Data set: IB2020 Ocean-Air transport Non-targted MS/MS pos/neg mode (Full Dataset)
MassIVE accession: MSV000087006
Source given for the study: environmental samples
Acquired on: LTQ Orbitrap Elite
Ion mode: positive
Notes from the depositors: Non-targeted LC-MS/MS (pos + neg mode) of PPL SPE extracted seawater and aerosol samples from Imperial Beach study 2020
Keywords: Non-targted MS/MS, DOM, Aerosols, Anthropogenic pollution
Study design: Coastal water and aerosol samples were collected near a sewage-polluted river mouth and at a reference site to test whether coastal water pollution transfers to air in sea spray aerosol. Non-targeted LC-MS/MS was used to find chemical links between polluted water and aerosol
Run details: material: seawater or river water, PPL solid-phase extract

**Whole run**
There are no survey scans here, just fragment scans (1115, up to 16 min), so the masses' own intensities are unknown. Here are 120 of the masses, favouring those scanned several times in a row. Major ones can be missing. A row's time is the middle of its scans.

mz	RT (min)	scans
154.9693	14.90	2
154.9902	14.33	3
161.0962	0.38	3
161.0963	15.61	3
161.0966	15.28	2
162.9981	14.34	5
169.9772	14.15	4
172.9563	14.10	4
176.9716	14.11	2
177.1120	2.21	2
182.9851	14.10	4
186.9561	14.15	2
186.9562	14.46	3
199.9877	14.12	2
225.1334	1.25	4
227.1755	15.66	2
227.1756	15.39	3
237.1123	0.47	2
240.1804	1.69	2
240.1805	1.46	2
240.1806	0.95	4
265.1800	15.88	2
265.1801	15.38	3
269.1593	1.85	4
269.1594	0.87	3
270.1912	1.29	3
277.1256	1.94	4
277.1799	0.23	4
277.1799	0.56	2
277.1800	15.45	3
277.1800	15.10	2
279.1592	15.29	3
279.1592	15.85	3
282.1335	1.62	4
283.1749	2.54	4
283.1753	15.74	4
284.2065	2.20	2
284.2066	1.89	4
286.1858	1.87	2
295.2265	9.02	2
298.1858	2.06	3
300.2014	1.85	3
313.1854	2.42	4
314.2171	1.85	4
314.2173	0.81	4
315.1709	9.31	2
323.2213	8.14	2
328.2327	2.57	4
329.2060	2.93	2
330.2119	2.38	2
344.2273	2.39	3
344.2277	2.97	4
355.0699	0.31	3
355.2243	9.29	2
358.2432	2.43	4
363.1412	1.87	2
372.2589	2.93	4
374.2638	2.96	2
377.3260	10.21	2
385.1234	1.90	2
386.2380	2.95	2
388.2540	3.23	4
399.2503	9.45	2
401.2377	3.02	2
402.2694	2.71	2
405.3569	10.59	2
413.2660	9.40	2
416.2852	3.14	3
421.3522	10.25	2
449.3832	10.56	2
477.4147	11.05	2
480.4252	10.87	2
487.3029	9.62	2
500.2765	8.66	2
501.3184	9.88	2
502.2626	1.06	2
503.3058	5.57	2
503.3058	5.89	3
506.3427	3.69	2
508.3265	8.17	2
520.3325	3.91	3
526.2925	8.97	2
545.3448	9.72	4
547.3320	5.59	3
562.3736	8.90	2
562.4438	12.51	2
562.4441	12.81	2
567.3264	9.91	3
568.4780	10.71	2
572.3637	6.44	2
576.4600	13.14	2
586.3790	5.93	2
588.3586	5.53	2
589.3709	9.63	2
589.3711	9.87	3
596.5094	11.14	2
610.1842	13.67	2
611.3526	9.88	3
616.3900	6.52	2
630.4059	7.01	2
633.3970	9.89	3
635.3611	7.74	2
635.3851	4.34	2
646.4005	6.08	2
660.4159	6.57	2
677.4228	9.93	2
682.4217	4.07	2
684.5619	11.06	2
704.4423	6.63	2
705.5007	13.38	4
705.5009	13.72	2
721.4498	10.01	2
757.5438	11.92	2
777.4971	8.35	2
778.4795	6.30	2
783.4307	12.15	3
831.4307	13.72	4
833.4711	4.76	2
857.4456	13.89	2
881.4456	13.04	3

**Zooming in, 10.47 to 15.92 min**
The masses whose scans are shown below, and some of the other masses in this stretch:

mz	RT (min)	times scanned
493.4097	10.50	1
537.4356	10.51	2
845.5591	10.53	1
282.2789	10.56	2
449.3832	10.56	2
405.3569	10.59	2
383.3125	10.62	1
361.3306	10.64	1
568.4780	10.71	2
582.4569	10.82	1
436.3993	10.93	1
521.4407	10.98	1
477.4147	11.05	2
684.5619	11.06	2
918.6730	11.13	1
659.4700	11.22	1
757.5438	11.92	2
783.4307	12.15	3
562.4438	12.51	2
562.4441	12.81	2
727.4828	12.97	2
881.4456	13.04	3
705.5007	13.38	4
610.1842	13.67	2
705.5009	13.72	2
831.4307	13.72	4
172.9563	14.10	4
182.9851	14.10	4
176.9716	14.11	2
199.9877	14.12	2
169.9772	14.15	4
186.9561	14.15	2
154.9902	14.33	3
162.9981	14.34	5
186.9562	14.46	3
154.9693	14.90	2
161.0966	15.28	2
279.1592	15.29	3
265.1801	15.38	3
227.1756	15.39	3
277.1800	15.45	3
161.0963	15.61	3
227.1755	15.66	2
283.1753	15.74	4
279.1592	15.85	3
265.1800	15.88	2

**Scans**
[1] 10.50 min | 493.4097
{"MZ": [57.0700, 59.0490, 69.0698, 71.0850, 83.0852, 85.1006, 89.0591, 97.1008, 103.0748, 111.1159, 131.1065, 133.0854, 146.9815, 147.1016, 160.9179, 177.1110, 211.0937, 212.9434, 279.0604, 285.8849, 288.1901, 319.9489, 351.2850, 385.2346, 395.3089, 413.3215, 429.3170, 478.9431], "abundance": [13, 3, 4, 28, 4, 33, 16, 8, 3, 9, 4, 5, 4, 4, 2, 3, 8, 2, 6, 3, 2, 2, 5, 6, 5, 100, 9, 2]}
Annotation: Fragments: 85.1006 C6H13+, 71.0850 C5H11+. Best ion formula, uncertain: C27H57O7+.

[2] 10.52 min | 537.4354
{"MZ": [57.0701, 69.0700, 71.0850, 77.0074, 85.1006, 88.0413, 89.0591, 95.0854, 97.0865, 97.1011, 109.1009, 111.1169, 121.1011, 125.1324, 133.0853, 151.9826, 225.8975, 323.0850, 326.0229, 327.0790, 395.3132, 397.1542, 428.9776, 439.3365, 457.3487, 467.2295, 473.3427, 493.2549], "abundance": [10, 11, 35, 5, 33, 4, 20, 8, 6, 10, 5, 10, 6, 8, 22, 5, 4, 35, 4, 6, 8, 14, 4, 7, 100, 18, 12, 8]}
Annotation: Assigned ions: 85.1006 C6H13+, 71.0850 C5H11+, 69.0700 C5H9+. Best ion formula, uncertain: C29H61O8+.

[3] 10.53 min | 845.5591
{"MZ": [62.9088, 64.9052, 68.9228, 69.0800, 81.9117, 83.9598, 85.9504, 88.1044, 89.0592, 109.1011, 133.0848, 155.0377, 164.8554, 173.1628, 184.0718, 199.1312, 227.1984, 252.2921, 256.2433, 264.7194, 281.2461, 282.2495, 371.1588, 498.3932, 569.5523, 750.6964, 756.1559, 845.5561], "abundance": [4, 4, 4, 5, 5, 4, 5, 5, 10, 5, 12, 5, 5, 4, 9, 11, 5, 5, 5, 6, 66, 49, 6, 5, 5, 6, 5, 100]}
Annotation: Small ions: 109.1011 C8H13+, 89.0592 C4H9O2+. Often a marker: 89.0592 (polyethylene glycol unit); isomers are possible. No formula scored well. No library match.

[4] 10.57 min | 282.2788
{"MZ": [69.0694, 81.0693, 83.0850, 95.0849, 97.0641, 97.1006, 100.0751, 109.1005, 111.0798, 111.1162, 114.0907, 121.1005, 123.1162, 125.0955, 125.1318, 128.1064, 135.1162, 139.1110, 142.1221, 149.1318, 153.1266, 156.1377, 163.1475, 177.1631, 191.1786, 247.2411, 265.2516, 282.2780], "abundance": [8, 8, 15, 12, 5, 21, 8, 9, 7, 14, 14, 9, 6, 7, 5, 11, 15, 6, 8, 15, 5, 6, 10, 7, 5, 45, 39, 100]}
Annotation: Mass differences fit NH3 to 265.2516, H2O + NH3 to 247.2411. Peaks explained: 265.2516 C18H33O+, 247.2411 C18H31+. A weak lead: FA 18:1 amide, C18H35NO, [M+H]+.

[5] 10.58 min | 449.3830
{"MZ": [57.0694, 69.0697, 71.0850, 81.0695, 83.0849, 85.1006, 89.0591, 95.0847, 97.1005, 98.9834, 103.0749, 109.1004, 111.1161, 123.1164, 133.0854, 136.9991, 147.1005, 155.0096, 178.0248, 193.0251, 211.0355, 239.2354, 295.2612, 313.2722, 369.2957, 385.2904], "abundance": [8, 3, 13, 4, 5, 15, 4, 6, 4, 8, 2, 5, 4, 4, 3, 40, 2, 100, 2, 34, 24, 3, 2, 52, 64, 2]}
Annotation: Best ion formula, uncertain: C25H53O6+. This scan alone may not settle the call. Much of the strong signal is not assigned to this ion.

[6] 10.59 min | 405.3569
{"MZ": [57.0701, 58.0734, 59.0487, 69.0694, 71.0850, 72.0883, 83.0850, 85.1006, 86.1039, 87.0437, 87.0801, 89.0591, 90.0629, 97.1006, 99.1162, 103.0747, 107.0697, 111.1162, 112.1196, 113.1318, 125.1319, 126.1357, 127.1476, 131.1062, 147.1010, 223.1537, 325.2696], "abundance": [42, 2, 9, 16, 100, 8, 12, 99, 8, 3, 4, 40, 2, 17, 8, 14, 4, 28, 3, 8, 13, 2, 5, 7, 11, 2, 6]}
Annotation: Assigned product ions: 111.1162 C8H15+, 85.1006 C6H13+, 71.0850 C5H11+, 57.0701 C4H9+. Ion C23H49O5+, likely [M+H]+ of C23H48O5; structure open.

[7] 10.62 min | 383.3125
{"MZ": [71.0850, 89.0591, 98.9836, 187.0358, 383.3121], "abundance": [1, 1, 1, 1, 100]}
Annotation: Composition C21H44NaO4+; not identified further. This ion alone may not settle the call.

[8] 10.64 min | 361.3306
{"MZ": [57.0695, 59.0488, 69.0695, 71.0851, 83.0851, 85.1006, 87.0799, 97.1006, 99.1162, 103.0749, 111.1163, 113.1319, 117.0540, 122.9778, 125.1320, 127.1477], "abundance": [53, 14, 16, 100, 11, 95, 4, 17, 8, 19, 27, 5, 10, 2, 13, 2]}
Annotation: Fragment formulas: 85.1006 C6H13+, 71.0851 C5H11+, 57.0695 C4H9+. Tentatively 1-[1-(1-dodecoxypropan-2-yloxy)propan-2-yloxy]propan-2-ol, CCCCCCCCCCCCOCC(C)OCC(C)OCC(C)O or a related isomer (C21H44O4, [M+H]+). Likely class: Organooxygen compounds.

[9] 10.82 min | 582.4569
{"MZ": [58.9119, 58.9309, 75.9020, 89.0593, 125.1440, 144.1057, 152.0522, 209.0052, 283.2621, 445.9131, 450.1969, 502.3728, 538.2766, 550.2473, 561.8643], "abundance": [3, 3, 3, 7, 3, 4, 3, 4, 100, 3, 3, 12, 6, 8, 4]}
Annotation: Tentatively CCCCCCCCCCCCCCCC(=O)OCCOCCOCCOCCOCCOCCOCCO or a related isomer (C30H60O9, [M+NH4]+). This scan alone may not settle the call.

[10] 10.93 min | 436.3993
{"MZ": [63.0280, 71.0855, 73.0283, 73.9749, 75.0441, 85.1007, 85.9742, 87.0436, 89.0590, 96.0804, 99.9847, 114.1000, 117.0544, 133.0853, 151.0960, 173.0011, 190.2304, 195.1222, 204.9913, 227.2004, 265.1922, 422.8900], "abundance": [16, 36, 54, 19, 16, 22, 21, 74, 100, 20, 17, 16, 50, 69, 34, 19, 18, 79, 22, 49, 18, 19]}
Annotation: Peaks explained: 195.1222 C8H19O5+, 117.0544 C5H9O3+, 87.0436 C4H7O2+, 73.0283 C3H5O2+. Best ion formula, uncertain: C24H54NO5+.

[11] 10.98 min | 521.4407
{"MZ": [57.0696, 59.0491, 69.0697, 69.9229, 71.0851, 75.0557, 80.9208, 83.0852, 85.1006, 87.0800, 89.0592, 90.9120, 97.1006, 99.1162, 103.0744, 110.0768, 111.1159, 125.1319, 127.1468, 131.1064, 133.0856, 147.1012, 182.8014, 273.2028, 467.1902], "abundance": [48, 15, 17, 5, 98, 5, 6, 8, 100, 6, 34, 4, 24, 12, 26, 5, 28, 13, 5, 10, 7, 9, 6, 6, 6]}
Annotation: Fragment formulas: 111.1159 C8H15+, 103.0744 C5H11O2+, 97.1006 C7H13+, 85.1006 C6H13+, 71.0851 C5H11+, 57.0696 C4H9+. Ion C29H61O7+, likely [M+H]+ of C29H60O7; structure open.
Possible structures for C29H60O7 [M+H]+ (probability): 9% CCCCCCCCCCCCCOCC(C)OCC(C)OCC(C)OCC(C)OCCOCCO | 6% CCCCCCCCCCCCCCOCC(C)OCC(C)OCC(C)OCCOCCOCCO | 5% CCCCCCCCCCCCCCCOCC(C)OCC(C)OCCOCCOCCOCCO | 80% none of these

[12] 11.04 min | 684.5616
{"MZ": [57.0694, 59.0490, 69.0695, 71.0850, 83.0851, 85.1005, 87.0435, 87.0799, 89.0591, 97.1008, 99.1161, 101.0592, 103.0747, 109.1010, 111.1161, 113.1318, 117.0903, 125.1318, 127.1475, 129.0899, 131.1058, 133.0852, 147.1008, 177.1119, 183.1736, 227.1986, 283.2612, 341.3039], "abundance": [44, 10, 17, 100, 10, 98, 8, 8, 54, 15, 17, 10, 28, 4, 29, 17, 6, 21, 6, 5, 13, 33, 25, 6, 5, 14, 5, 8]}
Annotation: Assigned ions: 111.1161 C8H15+, 85.1005 C6H13+, 71.0850 C5H11+, 57.0694 C4H9+. Ion C36H78NO10+, likely [M+NH4]+ of C36H74O10; structure open.
Possible structures for C36H74O10 [M+NH4]+ (probability): 9% CCCCCCCCCCCCCCOCC(C)OCC(C)OCC(C)OCC(C)OCCOCCOCCOCCOCCO | 9% CCCCCCCCCCCCOCC(C)OCC(C)OCC(C)OCC(C)OCC(C)OCC(C)OCCOCCOCCO | 5% CCCCCCCCCCCCCCCCCCOCCOCCOCCOCCOCCOCCOCCOCCOCCO | 77% none of these

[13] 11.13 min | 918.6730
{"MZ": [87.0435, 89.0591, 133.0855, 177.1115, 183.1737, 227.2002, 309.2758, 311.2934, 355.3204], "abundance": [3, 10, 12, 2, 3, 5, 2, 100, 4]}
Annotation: Peaks explained: 311.2934 C20H39O2+, 227.2002 C14H27O2+, 89.0591 C4H9O2+. Tentatively CCCCCCCCCCCCCCCCCC(=O)OCCOCCOCCOCCOCCOCCOCCOCCOCCOCCOCCOCCOCCOCCO or a related isomer (C46H92O16, [M+NH4]+). Likely class: Fatty Acyls.

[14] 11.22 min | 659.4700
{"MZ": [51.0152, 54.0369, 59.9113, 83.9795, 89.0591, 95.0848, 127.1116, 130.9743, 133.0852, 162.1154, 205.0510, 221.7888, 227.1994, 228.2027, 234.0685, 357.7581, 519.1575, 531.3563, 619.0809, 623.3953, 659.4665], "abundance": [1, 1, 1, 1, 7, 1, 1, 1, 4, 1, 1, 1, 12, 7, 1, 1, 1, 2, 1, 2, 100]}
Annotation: Tentatively CCCCCCCCCCCCCCCCCC(=O)OCCOCCOCCOCCOCCOCCOCCOCCO or a related isomer (C34H68O10, [M+Na]+). This ion alone may not settle the call.

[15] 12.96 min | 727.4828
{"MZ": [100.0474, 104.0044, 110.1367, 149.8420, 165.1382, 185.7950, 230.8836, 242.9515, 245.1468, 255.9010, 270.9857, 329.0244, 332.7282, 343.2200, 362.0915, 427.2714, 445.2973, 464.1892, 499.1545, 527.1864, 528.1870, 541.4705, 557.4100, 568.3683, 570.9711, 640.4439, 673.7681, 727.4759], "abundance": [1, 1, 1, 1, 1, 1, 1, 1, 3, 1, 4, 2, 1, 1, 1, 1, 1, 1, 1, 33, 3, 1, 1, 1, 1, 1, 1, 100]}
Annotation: Best ion formula, uncertain: C45H69NaO4P+. This ion alone may not settle the call.

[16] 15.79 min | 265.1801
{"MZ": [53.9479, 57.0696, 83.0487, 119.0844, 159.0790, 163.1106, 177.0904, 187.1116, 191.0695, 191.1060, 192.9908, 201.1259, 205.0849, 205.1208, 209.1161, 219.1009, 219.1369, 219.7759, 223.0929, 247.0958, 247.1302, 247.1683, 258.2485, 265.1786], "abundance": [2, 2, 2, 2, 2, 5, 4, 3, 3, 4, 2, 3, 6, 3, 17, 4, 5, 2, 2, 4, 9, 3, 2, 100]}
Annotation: Mass differences fit H2O to 247.1683, C2H6O to 219.1369, C4H8 to 209.1161. Fragments: 219.1369 C14H19O2+, 209.1161 C12H17O3+, 163.1106 C11H15O+. Ion C16H25O3+, likely [M+H]+ of C16H24O3; structure open.

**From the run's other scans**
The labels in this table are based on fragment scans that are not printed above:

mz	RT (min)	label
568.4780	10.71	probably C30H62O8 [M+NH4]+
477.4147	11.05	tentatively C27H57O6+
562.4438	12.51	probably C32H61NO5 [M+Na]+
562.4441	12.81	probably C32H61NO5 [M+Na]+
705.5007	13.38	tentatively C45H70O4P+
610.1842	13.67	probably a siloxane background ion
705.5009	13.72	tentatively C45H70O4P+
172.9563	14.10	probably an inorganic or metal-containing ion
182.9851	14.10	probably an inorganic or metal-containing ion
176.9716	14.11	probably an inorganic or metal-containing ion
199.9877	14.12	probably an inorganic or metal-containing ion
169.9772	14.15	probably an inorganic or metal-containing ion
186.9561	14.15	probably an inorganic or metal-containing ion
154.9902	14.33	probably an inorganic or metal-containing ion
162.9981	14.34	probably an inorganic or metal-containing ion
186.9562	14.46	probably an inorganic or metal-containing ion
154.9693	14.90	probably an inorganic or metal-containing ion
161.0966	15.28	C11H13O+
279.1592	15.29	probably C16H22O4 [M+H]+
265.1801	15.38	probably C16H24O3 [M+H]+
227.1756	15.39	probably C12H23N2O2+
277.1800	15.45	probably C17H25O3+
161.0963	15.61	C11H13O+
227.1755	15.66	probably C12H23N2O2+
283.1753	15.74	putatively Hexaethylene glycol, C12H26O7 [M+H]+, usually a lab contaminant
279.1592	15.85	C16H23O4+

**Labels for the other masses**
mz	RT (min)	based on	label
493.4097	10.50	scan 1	tentatively C27H57O7+, in a PEG-type series, so probably a contaminant
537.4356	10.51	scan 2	tentatively C29H61O8+, in a PEG-type series, so probably a contaminant
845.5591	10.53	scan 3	unknown
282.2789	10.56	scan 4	tentatively FA 18:1 amide, C18H35NO [M+H]+, usually a lab contaminant
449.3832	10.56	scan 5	tentatively C25H53O6+ (the spectrum may be mixed), in a PEG-type series, so probably a contaminant
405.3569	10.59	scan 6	probably C23H48O5 [M+H]+, in a PEG-type series, so probably a contaminant
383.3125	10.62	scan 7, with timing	probably [M+Na]+ of the molecule that gives 361.3306 (C21H44O4), usually a lab contaminant
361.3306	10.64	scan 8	tentatively 1-[1-(1-dodecoxypropan-2-yloxy)propan-2-yloxy]propan-2-ol or an isomer, C21H44O4 [M+H]+, usually a lab contaminant
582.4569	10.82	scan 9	tentatively CCCCCCCCCCCCCCCC(=O)OCCOCCOCCOCCOCCOCCOCCO or an isomer, C30H60O9 [M+NH4]+, usually a lab contaminant
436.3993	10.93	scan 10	tentatively C24H54NO5+
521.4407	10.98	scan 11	probably C29H60O7 [M+H]+
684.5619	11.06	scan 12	probably C36H74O10 [M+NH4]+
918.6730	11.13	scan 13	tentatively CCCCCCCCCCCCCCCCCC(=O)OCCOCCOCCOCCOCCOCCOCCOCCOCCOCCOCCOCCOCCOCCO or an isomer, C46H92O16 [M+NH4]+, usually a lab contaminant
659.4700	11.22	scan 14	tentatively CCCCCCCCCCCCCCCCCC(=O)OCCOCCOCCOCCOCCOCCOCCOCCO or an isomer, C34H68O10 [M+Na]+, usually a lab contaminant
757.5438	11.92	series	probably an ethoxylated polymer, in a series 44.026 Da apart in neutral mass
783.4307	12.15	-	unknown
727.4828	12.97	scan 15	tentatively C45H69NaO4P+
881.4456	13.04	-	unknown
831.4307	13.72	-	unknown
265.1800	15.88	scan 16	probably C16H24O3 [M+H]+

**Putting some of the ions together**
- At 10.64 min, 2 masses probably come from one molecule, tentatively 1-[1-(1-dodecoxypropan-2-yloxy)propan-2-yloxy]propan-2-ol or an isomer (C21H44O4), usually a lab contaminant: 361.3306 [M+H]+ and 383.3125 [M+Na]+.